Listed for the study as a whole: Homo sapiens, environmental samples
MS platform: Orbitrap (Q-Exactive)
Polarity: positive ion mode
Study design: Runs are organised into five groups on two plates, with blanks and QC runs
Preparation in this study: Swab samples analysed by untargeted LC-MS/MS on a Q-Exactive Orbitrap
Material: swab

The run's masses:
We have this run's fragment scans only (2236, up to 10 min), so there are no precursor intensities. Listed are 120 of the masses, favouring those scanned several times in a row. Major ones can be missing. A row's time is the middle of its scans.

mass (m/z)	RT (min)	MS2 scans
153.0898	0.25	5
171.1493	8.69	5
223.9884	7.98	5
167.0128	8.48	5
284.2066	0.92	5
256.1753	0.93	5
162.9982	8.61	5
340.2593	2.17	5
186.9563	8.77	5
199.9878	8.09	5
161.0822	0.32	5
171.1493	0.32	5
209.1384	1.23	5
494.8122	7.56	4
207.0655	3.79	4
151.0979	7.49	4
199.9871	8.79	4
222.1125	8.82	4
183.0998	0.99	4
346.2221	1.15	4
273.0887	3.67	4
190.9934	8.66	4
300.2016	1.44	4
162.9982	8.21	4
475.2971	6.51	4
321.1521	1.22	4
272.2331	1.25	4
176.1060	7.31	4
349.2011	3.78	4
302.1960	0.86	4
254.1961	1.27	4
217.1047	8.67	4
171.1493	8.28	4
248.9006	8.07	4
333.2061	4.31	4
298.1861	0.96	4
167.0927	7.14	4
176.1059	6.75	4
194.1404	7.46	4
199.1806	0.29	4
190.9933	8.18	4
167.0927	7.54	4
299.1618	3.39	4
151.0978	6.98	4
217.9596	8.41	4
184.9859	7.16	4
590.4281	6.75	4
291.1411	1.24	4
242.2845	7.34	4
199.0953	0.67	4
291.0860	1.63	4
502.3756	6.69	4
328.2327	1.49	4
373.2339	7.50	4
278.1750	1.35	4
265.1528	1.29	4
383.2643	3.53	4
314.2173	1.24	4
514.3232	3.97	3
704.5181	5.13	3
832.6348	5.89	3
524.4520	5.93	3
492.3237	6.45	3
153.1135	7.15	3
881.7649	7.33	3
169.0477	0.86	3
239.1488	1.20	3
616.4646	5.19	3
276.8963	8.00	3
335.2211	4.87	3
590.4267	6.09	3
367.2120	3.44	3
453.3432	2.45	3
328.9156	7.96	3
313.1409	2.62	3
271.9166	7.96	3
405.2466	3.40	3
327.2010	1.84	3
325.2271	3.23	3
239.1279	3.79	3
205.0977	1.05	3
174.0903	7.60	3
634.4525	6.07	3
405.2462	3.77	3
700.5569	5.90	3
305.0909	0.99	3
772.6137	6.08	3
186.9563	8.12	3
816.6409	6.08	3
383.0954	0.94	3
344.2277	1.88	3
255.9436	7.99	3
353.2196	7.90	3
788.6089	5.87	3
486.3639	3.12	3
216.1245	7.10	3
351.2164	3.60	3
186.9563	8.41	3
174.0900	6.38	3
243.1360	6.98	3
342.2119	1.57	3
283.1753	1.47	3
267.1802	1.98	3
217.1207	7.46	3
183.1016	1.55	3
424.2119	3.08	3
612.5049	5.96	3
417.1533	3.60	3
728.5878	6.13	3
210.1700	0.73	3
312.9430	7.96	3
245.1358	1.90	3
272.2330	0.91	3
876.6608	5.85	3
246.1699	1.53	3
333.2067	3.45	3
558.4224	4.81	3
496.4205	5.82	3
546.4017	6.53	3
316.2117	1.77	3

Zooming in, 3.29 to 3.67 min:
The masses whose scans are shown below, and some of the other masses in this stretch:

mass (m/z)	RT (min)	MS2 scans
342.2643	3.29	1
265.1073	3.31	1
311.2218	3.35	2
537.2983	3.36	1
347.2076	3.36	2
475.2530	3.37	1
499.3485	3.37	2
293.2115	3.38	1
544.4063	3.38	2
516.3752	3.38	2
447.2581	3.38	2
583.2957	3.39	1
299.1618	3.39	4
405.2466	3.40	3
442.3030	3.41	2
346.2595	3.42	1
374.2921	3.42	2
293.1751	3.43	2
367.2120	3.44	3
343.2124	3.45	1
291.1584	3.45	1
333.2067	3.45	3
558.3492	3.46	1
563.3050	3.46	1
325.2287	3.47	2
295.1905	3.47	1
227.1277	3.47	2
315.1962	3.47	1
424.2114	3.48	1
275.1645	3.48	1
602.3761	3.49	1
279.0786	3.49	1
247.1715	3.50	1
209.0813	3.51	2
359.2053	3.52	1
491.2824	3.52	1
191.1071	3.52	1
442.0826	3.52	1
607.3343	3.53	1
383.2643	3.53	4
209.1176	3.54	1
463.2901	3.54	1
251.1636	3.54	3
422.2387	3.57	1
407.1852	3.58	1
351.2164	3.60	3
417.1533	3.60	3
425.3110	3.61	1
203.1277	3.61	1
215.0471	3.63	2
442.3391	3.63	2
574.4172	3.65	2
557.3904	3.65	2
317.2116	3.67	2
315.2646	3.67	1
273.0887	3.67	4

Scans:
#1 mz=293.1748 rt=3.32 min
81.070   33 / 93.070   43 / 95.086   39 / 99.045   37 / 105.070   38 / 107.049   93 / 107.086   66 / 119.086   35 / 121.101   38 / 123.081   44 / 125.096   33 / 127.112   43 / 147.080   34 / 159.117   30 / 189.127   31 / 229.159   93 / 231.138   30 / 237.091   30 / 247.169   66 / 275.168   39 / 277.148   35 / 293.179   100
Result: Mass differences fit CH2O2 to 247.169, CH2O2 + H2O to 229.159. Ranked ion formulas (unconfirmed): C17H25O4+, score 0.89. If C17H25O4+: assigned product ions: 247.169 C16H23O2+, 231.138 C15H19O2+, 229.159 C16H21O+, 189.127 C13H17O+, 159.117 C12H15+, 147.080 C10H11O+, 127.112 C8H15O+, 125.096 C8H13O+, 123.081 C8H11O+, 121.101 C9H13+, 119.086 C9H11+, 107.086 C8H11+, 107.049 C7H7O+, 105.070 C8H9+, 99.045 C5H7O2+, 95.086 C7H11+, 93.070 C7H9+, 81.070 C6H9+. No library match. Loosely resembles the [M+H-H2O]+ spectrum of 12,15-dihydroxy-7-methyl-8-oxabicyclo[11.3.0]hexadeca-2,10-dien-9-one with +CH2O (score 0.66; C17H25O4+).

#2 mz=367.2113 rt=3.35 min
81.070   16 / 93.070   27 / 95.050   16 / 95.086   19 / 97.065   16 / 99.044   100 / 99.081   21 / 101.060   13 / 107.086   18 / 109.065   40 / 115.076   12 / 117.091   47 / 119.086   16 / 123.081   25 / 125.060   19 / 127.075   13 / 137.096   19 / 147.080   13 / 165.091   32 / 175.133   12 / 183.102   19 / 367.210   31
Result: Ion formula C20H31O6+; adduct and structure open. A better scan would help confirm this.
Peak assignments: 367.210 = C20H31O6+ precursor | 183.102 = C10H15O3+ loss of C10H16O3 | 175.133 = C9H19O3+ loss of C11H12O3 | 165.091 = C10H13O2+ | 147.080 = C10H11O+ | 137.096 = C9H13O+ | 127.075 = C7H11O2+ | 125.060 = C7H9O2+ | 123.081 = C8H11O+ | 119.086 = C9H11+ | 117.091 = C6H13O2+ | 115.076 = C6H11O2+ | 109.065 = C7H9O+ | 107.086 = C8H11+ | 101.060 = C5H9O2+ | 99.081 = C6H11O+ | 99.044 = C5H7O2+ | 97.065 = C6H9O+ | 95.086 = C7H11+ | 95.050 = C6H7O+ | 93.070 = C7H9+ | 81.070 = C6H9+

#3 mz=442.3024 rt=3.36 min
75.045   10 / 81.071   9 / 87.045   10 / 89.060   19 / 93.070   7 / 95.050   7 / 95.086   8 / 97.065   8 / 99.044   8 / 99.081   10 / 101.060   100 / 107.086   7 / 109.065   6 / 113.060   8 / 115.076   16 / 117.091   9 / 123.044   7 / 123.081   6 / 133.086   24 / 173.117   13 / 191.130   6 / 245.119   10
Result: Ion C20H44NO9+, likely [M+NH4]+ of C20H40O9; structure open. A better scan would help confirm this.
Peak assignments: 173.117 = C9H17O3+ | 123.081 = C8H11O+ | 123.044 = C7H7O2+ | 117.091 = C6H13O2+ | 115.076 = C6H11O2+ | 113.060 = C6H9O2+ | 109.065 = C7H9O+ | 107.086 = C8H11+ | 101.060 = C5H9O2+ | 99.081 = C6H11O+ | 99.044 = C5H7O2+ | 97.065 = C6H9O+ | 95.086 = C7H11+ | 95.050 = C6H7O+ | 93.070 = C7H9+ | 89.060 = C4H9O2+ | 87.045 = C4H7O2+ | 81.071 = C6H9+ | 75.045 = C3H7O2+

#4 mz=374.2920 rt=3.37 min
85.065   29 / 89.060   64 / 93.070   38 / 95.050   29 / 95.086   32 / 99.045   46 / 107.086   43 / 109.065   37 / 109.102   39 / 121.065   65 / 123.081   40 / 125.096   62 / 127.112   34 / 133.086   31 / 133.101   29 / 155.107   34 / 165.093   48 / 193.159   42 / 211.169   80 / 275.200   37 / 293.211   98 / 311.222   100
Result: Ion formula probably C20H40NO5+. A better scan would help confirm this.
Peak assignments: 311.222 = C18H31O4+ | 293.211 = C18H29O3+ | 275.200 = C18H27O2+ | 211.169 = C13H23O2+ loss of C7H17NO3 | 193.159 = C13H21O+ | 155.107 = C9H15O2+ | 127.112 = C8H15O+ | 125.096 = C8H13O+ | 123.081 = C8H11O+ | 121.065 = C8H9O+ | 109.102 = C8H13+ | 109.065 = C7H9O+ | 107.086 = C8H11+ | 99.045 = C5H7O2+ | 95.086 = C7H11+ | 95.050 = C6H7O+ | 93.070 = C7H9+ | 85.065 = C5H9O+

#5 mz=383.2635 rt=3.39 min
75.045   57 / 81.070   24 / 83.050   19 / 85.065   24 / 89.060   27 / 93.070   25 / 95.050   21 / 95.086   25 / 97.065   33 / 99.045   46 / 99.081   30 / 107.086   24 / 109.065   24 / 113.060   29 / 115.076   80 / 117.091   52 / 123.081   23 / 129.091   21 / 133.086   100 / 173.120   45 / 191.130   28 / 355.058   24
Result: Ion formula probably C18H39O8+. The call may need more than this one scan.
Peak assignments: 129.091 = C7H13O2+ | 123.081 = C8H11O+ | 117.091 = C6H13O2+ | 115.076 = C6H11O2+ | 113.060 = C6H9O2+ | 109.065 = C7H9O+ | 107.086 = C8H11+ | 99.081 = C6H11O+ | 99.045 = C5H7O2+ | 97.065 = C6H9O+ | 95.086 = C7H11+ | 95.050 = C6H7O+ | 93.070 = C7H9+ | 89.060 = C4H9O2+ | 85.065 = C5H9O+ | 83.050 = C5H7O+ | 81.070 = C6H9+ | 75.045 = C3H7O2+

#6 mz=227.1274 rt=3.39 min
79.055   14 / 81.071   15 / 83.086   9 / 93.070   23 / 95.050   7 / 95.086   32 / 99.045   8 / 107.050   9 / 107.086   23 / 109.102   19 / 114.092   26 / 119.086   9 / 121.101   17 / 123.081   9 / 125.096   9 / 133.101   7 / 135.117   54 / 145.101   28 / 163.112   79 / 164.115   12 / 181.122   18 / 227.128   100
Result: Ion C12H19O4+, likely [M+H]+ of C12H18O4; structure open.
Peak assignments: 227.128 = C12H19O4+ precursor | 181.122 = C11H17O2+ loss of CH2O2 | 163.112 = C11H15O+ loss of CH2O2 + H2O | 145.101 = C11H13+ | 135.117 = C10H15+ loss of C2H4O4 | 125.096 = C8H13O+ loss of C4H6O3 | 123.081 = C8H11O+ loss of C4H8O3 | 121.101 = C9H13+ loss of C3H6O4 | 119.086 = C9H11+ loss of C3H8O4 | 109.102 = C8H13+ loss of C4H6O4 | 107.086 = C8H11+ loss of C4H8O4 | 107.050 = C7H7O+ loss of C5H12O3 | 99.045 = C5H7O2+ loss of C7H12O2 | 95.086 = C7H11+ loss of C5H8O4 | 95.050 = C6H7O+ loss of C6H12O3 | 93.070 = C7H9+ loss of C5H10O4 | 83.086 = C6H11+ loss of C6H8O4 | 81.071 = C6H9+ loss of C6H10O4 | 79.055 = C6H7+ loss of C6H12O4

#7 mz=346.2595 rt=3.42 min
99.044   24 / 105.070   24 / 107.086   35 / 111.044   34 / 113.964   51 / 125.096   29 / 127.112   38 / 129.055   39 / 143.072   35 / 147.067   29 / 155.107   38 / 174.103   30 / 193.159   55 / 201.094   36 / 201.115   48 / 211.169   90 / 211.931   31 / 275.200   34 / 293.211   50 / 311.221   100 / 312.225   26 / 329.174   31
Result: Ion C18H36NO5+, likely [M+NH4]+ of C18H32O5; structure open.
Peak assignments: 311.221 = C18H31O4+ loss of H2O + NH3 | 293.211 = C18H29O3+ loss of 2 H2O + NH3 | 275.200 = C18H27O2+ | 211.169 = C13H23O2+ loss of C5H13NO3 | 155.107 = C9H15O2+ loss of C9H21NO3 | 129.055 = C6H9O3+ | 127.112 = C8H15O+ | 125.096 = C8H13O+ | 111.044 = C6H7O2+ | 107.086 = C8H11+ | 105.070 = C8H9+ | 99.044 = C5H7O2+

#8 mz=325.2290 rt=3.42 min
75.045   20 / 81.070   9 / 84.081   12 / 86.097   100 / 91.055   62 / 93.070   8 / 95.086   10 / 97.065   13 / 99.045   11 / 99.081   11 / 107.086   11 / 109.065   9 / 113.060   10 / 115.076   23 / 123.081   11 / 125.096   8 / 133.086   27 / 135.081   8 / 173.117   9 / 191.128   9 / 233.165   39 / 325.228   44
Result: [M]+ of C21H29N2O, probably Denatonium, CC[N+](CC)(CC(=O)Nc1c(C)cccc1C)Cc1ccccc1.
Peak assignments: 325.228 = C21H29N2O+ precursor | 233.165 = C14H21N2O+ loss of C7H8 | 135.081 = C9H11O+ loss of C12H18N2 | 125.096 = C8H13O+ | 123.081 = C8H11O+ | 109.065 = C7H9O+ | 107.086 = C8H11+ | 99.081 = C6H11O+ | 97.065 = C6H9O+ | 95.086 = C7H11+ | 93.070 = C7H9+ | 91.055 = C7H7+ benzyl/tropylium | 86.097 = C5H12N+ | 84.081 = C5H10N+ | 81.070 = C6H9+
Chance of each structure for C21H29N2O [M]+: Denatonium, CC[N+](CC)(CC(=O)Nc1c(C)cccc1C)Cc1ccccc1 (79%) | other (21%)

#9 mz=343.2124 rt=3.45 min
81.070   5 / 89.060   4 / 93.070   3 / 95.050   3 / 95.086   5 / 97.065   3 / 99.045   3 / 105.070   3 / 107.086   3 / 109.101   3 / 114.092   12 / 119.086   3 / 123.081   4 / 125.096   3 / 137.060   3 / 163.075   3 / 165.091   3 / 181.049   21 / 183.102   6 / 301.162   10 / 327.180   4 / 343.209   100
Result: By mass alone: 125.096 C8H13O+, 123.081 C8H11O+, 119.086 C9H11+, 114.092 C6H12NO+, 109.101 C8H13+, 107.086 C8H11+, 105.070 C8H9+, 99.045 C5H7O2+, 97.065 C6H9O+, 95.086 C7H11+, 95.050 C6H7O+, 93.070 C7H9+, 89.060 C4H9O2+, 81.070 C6H9+. Often a marker: 89.060 (polyethylene glycol unit); isomers are possible. No formula scored well. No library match.

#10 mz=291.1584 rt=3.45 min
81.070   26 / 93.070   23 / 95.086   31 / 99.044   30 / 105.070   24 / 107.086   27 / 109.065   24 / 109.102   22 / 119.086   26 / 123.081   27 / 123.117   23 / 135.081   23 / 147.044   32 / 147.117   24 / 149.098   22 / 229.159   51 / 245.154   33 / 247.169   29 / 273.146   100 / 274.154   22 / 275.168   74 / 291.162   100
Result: Mass differences fit CO2 to 247.169, CH2O2 to 245.154. By mass alone: 147.117 C11H15+, 135.081 C9H11O+, 123.117 C9H15+, 123.081 C8H11O+, 119.086 C9H11+, 109.102 C8H13+, 109.065 C7H9O+, 107.086 C8H11+, 105.070 C8H9+, 99.044 C5H7O2+, 95.086 C7H11+, 93.070 C7H9+, 81.070 C6H9+. No formula scored well. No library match.

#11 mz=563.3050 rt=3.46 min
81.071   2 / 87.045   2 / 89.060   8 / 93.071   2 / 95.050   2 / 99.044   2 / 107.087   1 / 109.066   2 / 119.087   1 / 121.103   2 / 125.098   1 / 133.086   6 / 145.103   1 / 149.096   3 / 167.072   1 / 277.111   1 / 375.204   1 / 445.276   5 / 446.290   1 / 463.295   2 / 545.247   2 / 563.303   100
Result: Ion formula C25H48NaO12+; adduct and structure open. This ion alone may not settle the call.

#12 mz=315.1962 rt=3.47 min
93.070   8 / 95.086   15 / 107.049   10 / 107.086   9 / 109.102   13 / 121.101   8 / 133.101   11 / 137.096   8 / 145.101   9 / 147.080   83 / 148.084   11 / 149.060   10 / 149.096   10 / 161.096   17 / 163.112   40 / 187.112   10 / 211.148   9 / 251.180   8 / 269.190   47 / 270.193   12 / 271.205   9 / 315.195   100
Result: Ion formula C20H27O3+; adduct and structure open.
Peak assignments: 315.195 = C20H27O3+ precursor | 269.190 = C19H25O+ loss of CH2O2 | 251.180 = C19H23+ loss of CH2O2 + H2O | 211.148 = C16H19+ loss of C4H8O3 | 187.112 = C13H15O+ loss of C7H12O2 | 163.112 = C11H15O+ loss of C9H12O2 | 161.096 = C11H13O+ loss of C9H14O2 | 149.096 = C10H13O+ loss of C10H14O2 | 149.060 = C9H9O2+ loss of C11H18O | 147.080 = C10H11O+ loss of C10H16O2 | 145.101 = C11H13+ loss of C9H14O3 | 137.096 = C9H13O+ loss of C11H14O2 | 121.101 = C9H13+ loss of C11H14O3 | 109.102 = C8H13+ | 107.086 = C8H11+ | 107.049 = C7H7O+ | 95.086 = C7H11+ | 93.070 = C7H9+

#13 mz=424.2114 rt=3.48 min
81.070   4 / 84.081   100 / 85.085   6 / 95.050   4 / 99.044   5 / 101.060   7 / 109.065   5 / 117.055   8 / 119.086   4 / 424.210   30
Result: Ion C25H30NO5+, likely [M+H]+ of C25H29NO5; structure open.
Peak assignments: 424.210 = C25H30NO5+ precursor | 119.086 = C9H11+ | 117.055 = C5H9O3+ | 109.065 = C7H9O+ | 101.060 = C5H9O2+ | 99.044 = C5H7O2+ | 95.050 = C6H7O+ | 84.081 = C5H10N+ | 81.070 = C6H9+
Chance of each structure for C25H29NO5 [M+H]+: COc1ccc(C2CC(OC(=O)C=Cc3ccc(O)cc3)CC3CCCCN32)cc1O (32%) | other (68%)

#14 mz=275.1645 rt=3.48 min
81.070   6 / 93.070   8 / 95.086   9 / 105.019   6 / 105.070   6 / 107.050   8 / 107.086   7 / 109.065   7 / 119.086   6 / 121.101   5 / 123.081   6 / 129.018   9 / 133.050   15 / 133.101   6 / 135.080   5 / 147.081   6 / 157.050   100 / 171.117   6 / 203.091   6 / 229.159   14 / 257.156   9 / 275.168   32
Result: Ion formula probably C17H23O3+. Some main peaks are unassigned, so the spectrum may be mixed.

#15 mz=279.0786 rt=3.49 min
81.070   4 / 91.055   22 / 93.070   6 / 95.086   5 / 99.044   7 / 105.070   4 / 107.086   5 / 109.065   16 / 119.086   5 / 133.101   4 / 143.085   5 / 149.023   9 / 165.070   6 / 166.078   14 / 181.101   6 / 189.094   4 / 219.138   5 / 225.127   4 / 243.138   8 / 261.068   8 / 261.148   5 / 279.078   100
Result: Mass differences fit H2O to 261.068, H3PO4 to 181.101. Ranked ion formulas (unconfirmed): C14H16O4P+, score 0.71; C15H16ClO3+, score 0.26. If right, neutral C14H15O4P, [M+H]+. If C14H16O4P+: assigned ions: 261.068 C14H14O3P+, 181.101 C14H13+, 165.070 C13H9+, 143.085 C11H11+, 119.086 C9H11+, 109.065 C7H9O+, 107.086 C8H11+, 105.070 C8H9+, 95.086 C7H11+, 93.070 C7H9+, 91.055 C7H7+, 81.070 C6H9+. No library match.

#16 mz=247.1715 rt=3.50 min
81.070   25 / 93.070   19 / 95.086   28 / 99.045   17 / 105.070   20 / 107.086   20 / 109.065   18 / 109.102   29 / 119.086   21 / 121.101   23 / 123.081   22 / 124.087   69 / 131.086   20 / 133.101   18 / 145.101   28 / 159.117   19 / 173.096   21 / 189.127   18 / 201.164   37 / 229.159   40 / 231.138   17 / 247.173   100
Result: Possibly a dimer of the ion at 124.087. By mass alone: 109.102 C8H13+, 109.065 C7H9O+, 107.086 C8H11+, 105.070 C8H9+, 99.045 C5H7O2+, 95.086 C7H11+, 93.070 C7H9+, 81.070 C6H9+. No formula scored well. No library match.

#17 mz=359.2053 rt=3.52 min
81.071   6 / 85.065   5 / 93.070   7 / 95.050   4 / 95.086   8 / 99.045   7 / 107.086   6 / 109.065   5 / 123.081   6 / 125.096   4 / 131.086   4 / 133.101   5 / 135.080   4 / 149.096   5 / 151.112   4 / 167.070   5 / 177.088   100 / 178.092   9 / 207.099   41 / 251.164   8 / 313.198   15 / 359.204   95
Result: By mass alone: 123.081 C8H11O+, 109.065 C7H9O+, 107.086 C8H11+, 99.045 C5H7O2+, 95.086 C7H11+, 93.070 C7H9+, 81.071 C6H9+. No formula scored well. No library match.

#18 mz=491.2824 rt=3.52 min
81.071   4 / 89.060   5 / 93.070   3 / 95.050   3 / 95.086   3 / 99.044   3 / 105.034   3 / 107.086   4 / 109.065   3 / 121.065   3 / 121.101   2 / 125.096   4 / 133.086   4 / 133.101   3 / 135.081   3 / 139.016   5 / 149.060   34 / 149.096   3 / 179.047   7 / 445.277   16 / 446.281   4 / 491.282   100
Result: Ion formula probably C22H44NaO10+. This ion alone may not settle the call.
Peak assignments: 491.282 = C22H44NaO10+ precursor | 445.277 = C21H42NaO8+ loss of CH2O2 | 149.096 = C10H13O+ | 149.060 = C9H9O2+ | 135.081 = C9H11O+ | 125.096 = C8H13O+ | 121.101 = C9H13+ | 121.065 = C8H9O+ | 109.065 = C7H9O+ | 107.086 = C8H11+ | 105.034 = C7H5O+ | 99.044 = C5H7O2+ | 95.086 = C7H11+ | 95.050 = C6H7O+ | 93.070 = C7H9+ | 89.060 = C4H9O2+ | 81.071 = C6H9+

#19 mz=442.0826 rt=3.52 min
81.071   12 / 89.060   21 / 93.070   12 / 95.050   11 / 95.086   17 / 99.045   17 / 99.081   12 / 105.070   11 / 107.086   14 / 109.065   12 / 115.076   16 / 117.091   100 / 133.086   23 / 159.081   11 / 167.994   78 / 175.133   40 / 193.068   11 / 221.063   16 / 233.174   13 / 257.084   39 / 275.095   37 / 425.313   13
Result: Ranked ion formulas (unconfirmed): C15H24NO10S2+, score 0.52. If C15H24NO10S2+: fragments: 275.095 C12H19O5S+, 257.084 C12H17O4S+, 221.063 C12H13O2S+, 193.068 C11H13OS+, 175.133 C9H19O3+, 159.081 C11H11O+, 117.091 C6H13O2+, 115.076 C6H11O2+, 109.065 C7H9O+, 107.086 C8H11+, 105.070 C8H9+, 99.081 C6H11O+, 99.045 C5H7O2+, 95.086 C7H11+, 95.050 C6H7O+, 93.070 C7H9+, 89.060 C4H9O2+, 81.071 C6H9+. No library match.

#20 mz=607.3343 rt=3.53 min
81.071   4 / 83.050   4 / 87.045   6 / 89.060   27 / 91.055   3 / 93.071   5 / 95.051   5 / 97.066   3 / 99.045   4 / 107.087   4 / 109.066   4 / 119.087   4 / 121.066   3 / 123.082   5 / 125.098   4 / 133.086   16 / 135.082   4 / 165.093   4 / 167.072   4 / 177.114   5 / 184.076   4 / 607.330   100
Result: By mass alone: 121.066 C8H9O+, 89.060 C4H9O2+. Often a marker: 89.060 (polyethylene glycol unit); isomers are possible. No formula scored well. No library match.

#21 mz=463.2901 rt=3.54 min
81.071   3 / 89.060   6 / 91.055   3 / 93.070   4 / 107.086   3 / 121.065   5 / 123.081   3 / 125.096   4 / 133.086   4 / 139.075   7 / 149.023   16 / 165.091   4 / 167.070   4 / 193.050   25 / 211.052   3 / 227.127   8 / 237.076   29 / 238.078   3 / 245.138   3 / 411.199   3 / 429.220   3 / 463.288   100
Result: By mass alone: 125.096 C8H13O+, 123.081 C8H11O+, 121.065 C8H9O+, 107.086 C8H11+, 93.070 C7H9+, 91.055 C7H7+, 89.060 C4H9O2+, 81.071 C6H9+. Often a marker: 89.060 (polyethylene glycol unit); isomers are possible. No formula scored well. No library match.

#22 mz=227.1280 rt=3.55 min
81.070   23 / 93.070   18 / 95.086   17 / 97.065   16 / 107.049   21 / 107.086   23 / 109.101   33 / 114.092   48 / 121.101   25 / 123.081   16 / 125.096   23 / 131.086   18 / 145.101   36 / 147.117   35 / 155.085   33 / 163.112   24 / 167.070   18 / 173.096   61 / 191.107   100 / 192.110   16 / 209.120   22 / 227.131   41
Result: Ion C12H19O4+, likely [M+H]+ of C12H18O4; structure open.
Peak assignments: 227.131 = C12H19O4+ precursor | 191.107 = C12H15O2+ loss of 2 H2O | 173.096 = C12H13O+ loss of 3 H2O | 167.070 = C9H11O3+ loss of C3H8O | 163.112 = C11H15O+ loss of CH2O2 + H2O | 155.085 = C12H11+ | 147.117 = C11H15+ loss of CH4O4 | 145.101 = C11H13+ | 131.086 = C10H11+ | 125.096 = C8H13O+ loss of C4H6O3 | 123.081 = C8H11O+ loss of C4H8O3 | 121.101 = C9H13+ loss of C3H6O4 | 109.101 = C8H13+ loss of C4H6O4 | 107.086 = C8H11+ loss of C4H8O4 | 107.049 = C7H7O+ loss of C5H12O3 | 97.065 = C6H9O+ loss of C6H10O3 | 95.086 = C7H11+ loss of C5H8O4 | 93.070 = C7H9+ loss of C5H10O4 | 81.070 = C6H9+ loss of C6H10O4

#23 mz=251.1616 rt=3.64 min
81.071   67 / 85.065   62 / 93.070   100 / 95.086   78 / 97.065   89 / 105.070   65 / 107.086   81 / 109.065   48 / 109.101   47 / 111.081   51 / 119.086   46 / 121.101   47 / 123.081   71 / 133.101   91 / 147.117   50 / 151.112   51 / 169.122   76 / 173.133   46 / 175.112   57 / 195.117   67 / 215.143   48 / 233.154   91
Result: By mass alone: 111.081 C7H11O+, 109.101 C8H13+, 97.065 C6H9O+, 95.086 C7H11+, 85.065 C5H9O+, 81.071 C6H9+. No formula scored well. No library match.

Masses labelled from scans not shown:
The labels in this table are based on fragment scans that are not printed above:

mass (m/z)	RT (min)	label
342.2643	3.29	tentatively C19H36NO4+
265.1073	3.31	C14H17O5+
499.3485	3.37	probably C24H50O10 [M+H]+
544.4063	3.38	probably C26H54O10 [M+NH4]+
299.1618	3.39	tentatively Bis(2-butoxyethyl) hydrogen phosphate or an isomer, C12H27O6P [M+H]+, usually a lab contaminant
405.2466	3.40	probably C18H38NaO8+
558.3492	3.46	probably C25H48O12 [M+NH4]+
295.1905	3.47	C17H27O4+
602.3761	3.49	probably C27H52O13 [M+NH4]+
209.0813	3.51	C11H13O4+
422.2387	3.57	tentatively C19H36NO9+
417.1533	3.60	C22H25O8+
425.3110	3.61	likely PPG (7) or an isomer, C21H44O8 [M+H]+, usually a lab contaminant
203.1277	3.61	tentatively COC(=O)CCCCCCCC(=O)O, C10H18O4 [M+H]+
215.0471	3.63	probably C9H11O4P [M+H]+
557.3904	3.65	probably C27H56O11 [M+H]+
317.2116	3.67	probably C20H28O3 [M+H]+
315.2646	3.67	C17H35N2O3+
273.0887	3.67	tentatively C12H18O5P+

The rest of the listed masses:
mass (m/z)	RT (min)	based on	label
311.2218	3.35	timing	probably [M+H-H2O]+ of the molecule that gives 346.2595 (C18H32O5)
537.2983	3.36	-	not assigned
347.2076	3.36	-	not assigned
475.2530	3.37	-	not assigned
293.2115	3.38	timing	probably [M+H-2H2O]+ of the molecule that gives 346.2595 (C18H32O5)
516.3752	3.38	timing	probably [M+NH4]+ of the molecule that gives 499.3485 (C24H50O10)
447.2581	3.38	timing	probably [M+Na]+ of the molecule that gives 442.3030 (C20H40O9)
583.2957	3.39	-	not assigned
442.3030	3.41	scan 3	probably C20H40O9 [M+NH4]+
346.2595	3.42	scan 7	probably C18H32O5 [M+NH4]+
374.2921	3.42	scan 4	tentatively C20H40NO5+
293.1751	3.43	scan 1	not assigned
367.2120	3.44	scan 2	probably C20H31O6+
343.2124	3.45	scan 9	not assigned
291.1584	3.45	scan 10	not assigned
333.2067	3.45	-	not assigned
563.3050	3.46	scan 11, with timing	probably [M+Na]+ of the molecule that gives 558.3492 (C25H48O12)
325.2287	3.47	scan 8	likely Denatonium, C21H29N2O [M]+, usually a lab contaminant
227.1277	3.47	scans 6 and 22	probably C12H18O4 [M+H]+
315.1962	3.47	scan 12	C20H27O3+
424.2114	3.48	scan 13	probably C25H29NO5 [M+H]+
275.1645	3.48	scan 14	tentatively C17H23O3+ (the spectrum may be mixed)
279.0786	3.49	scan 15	not assigned
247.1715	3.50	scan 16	not assigned
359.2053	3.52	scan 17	not assigned
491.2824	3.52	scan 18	tentatively C22H44NaO10+
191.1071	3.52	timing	probably [M+H-2H2O]+ of the molecule that gives 227.1277 (C12H18O4)
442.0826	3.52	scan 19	not assigned
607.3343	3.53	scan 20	not assigned
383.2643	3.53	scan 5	tentatively C18H39O8+
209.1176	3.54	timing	probably [M+H-H2O]+ of the molecule that gives 227.1277 (C12H18O4)
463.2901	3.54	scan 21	not assigned
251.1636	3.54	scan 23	not assigned
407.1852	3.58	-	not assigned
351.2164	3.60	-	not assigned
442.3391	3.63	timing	probably [M+NH4]+ of the molecule that gives 425.3110 (likely PPG (7) or an isomer), usually a lab contaminant
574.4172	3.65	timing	probably [M+NH4]+ of the molecule that gives 557.3904 (C27H56O11)

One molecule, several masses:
- At 3.37 min, 2 masses probably come from one molecule, C24H50O10: 499.3485 [M+H]+ and 516.3752 [M+NH4]+.
- At 3.41 min, 2 masses probably come from one molecule, C20H40O9: 442.3030 [M+NH4]+ and 447.2581 [M+Na]+.
- At 3.42 min, 3 masses probably come from one molecule, C18H32O5: 346.2595 [M+NH4]+, 311.2218 [M+H-H2O]+ and 293.2115 [M+H-2H2O]+.
- At 3.46 min, 2 masses probably come from one molecule, C25H48O12: 558.3492 [M+NH4]+ and 563.3050 [M+Na]+.
- At 3.47 min, 3 masses probably come from one molecule, C12H18O4: 227.1277 [M+H]+, 209.1176 [M+H-H2O]+ and 191.1071 [M+H-2H2O]+.
- At 3.61 min, 2 masses probably come from one molecule, likely PPG (7) or an isomer (C21H44O8), usually a lab contaminant: 425.3110 [M+H]+ and 442.3391 [M+NH4]+.
- At 3.65 min, 2 masses probably come from one molecule, C27H56O11: 557.3904 [M+H]+ and 574.4172 [M+NH4]+.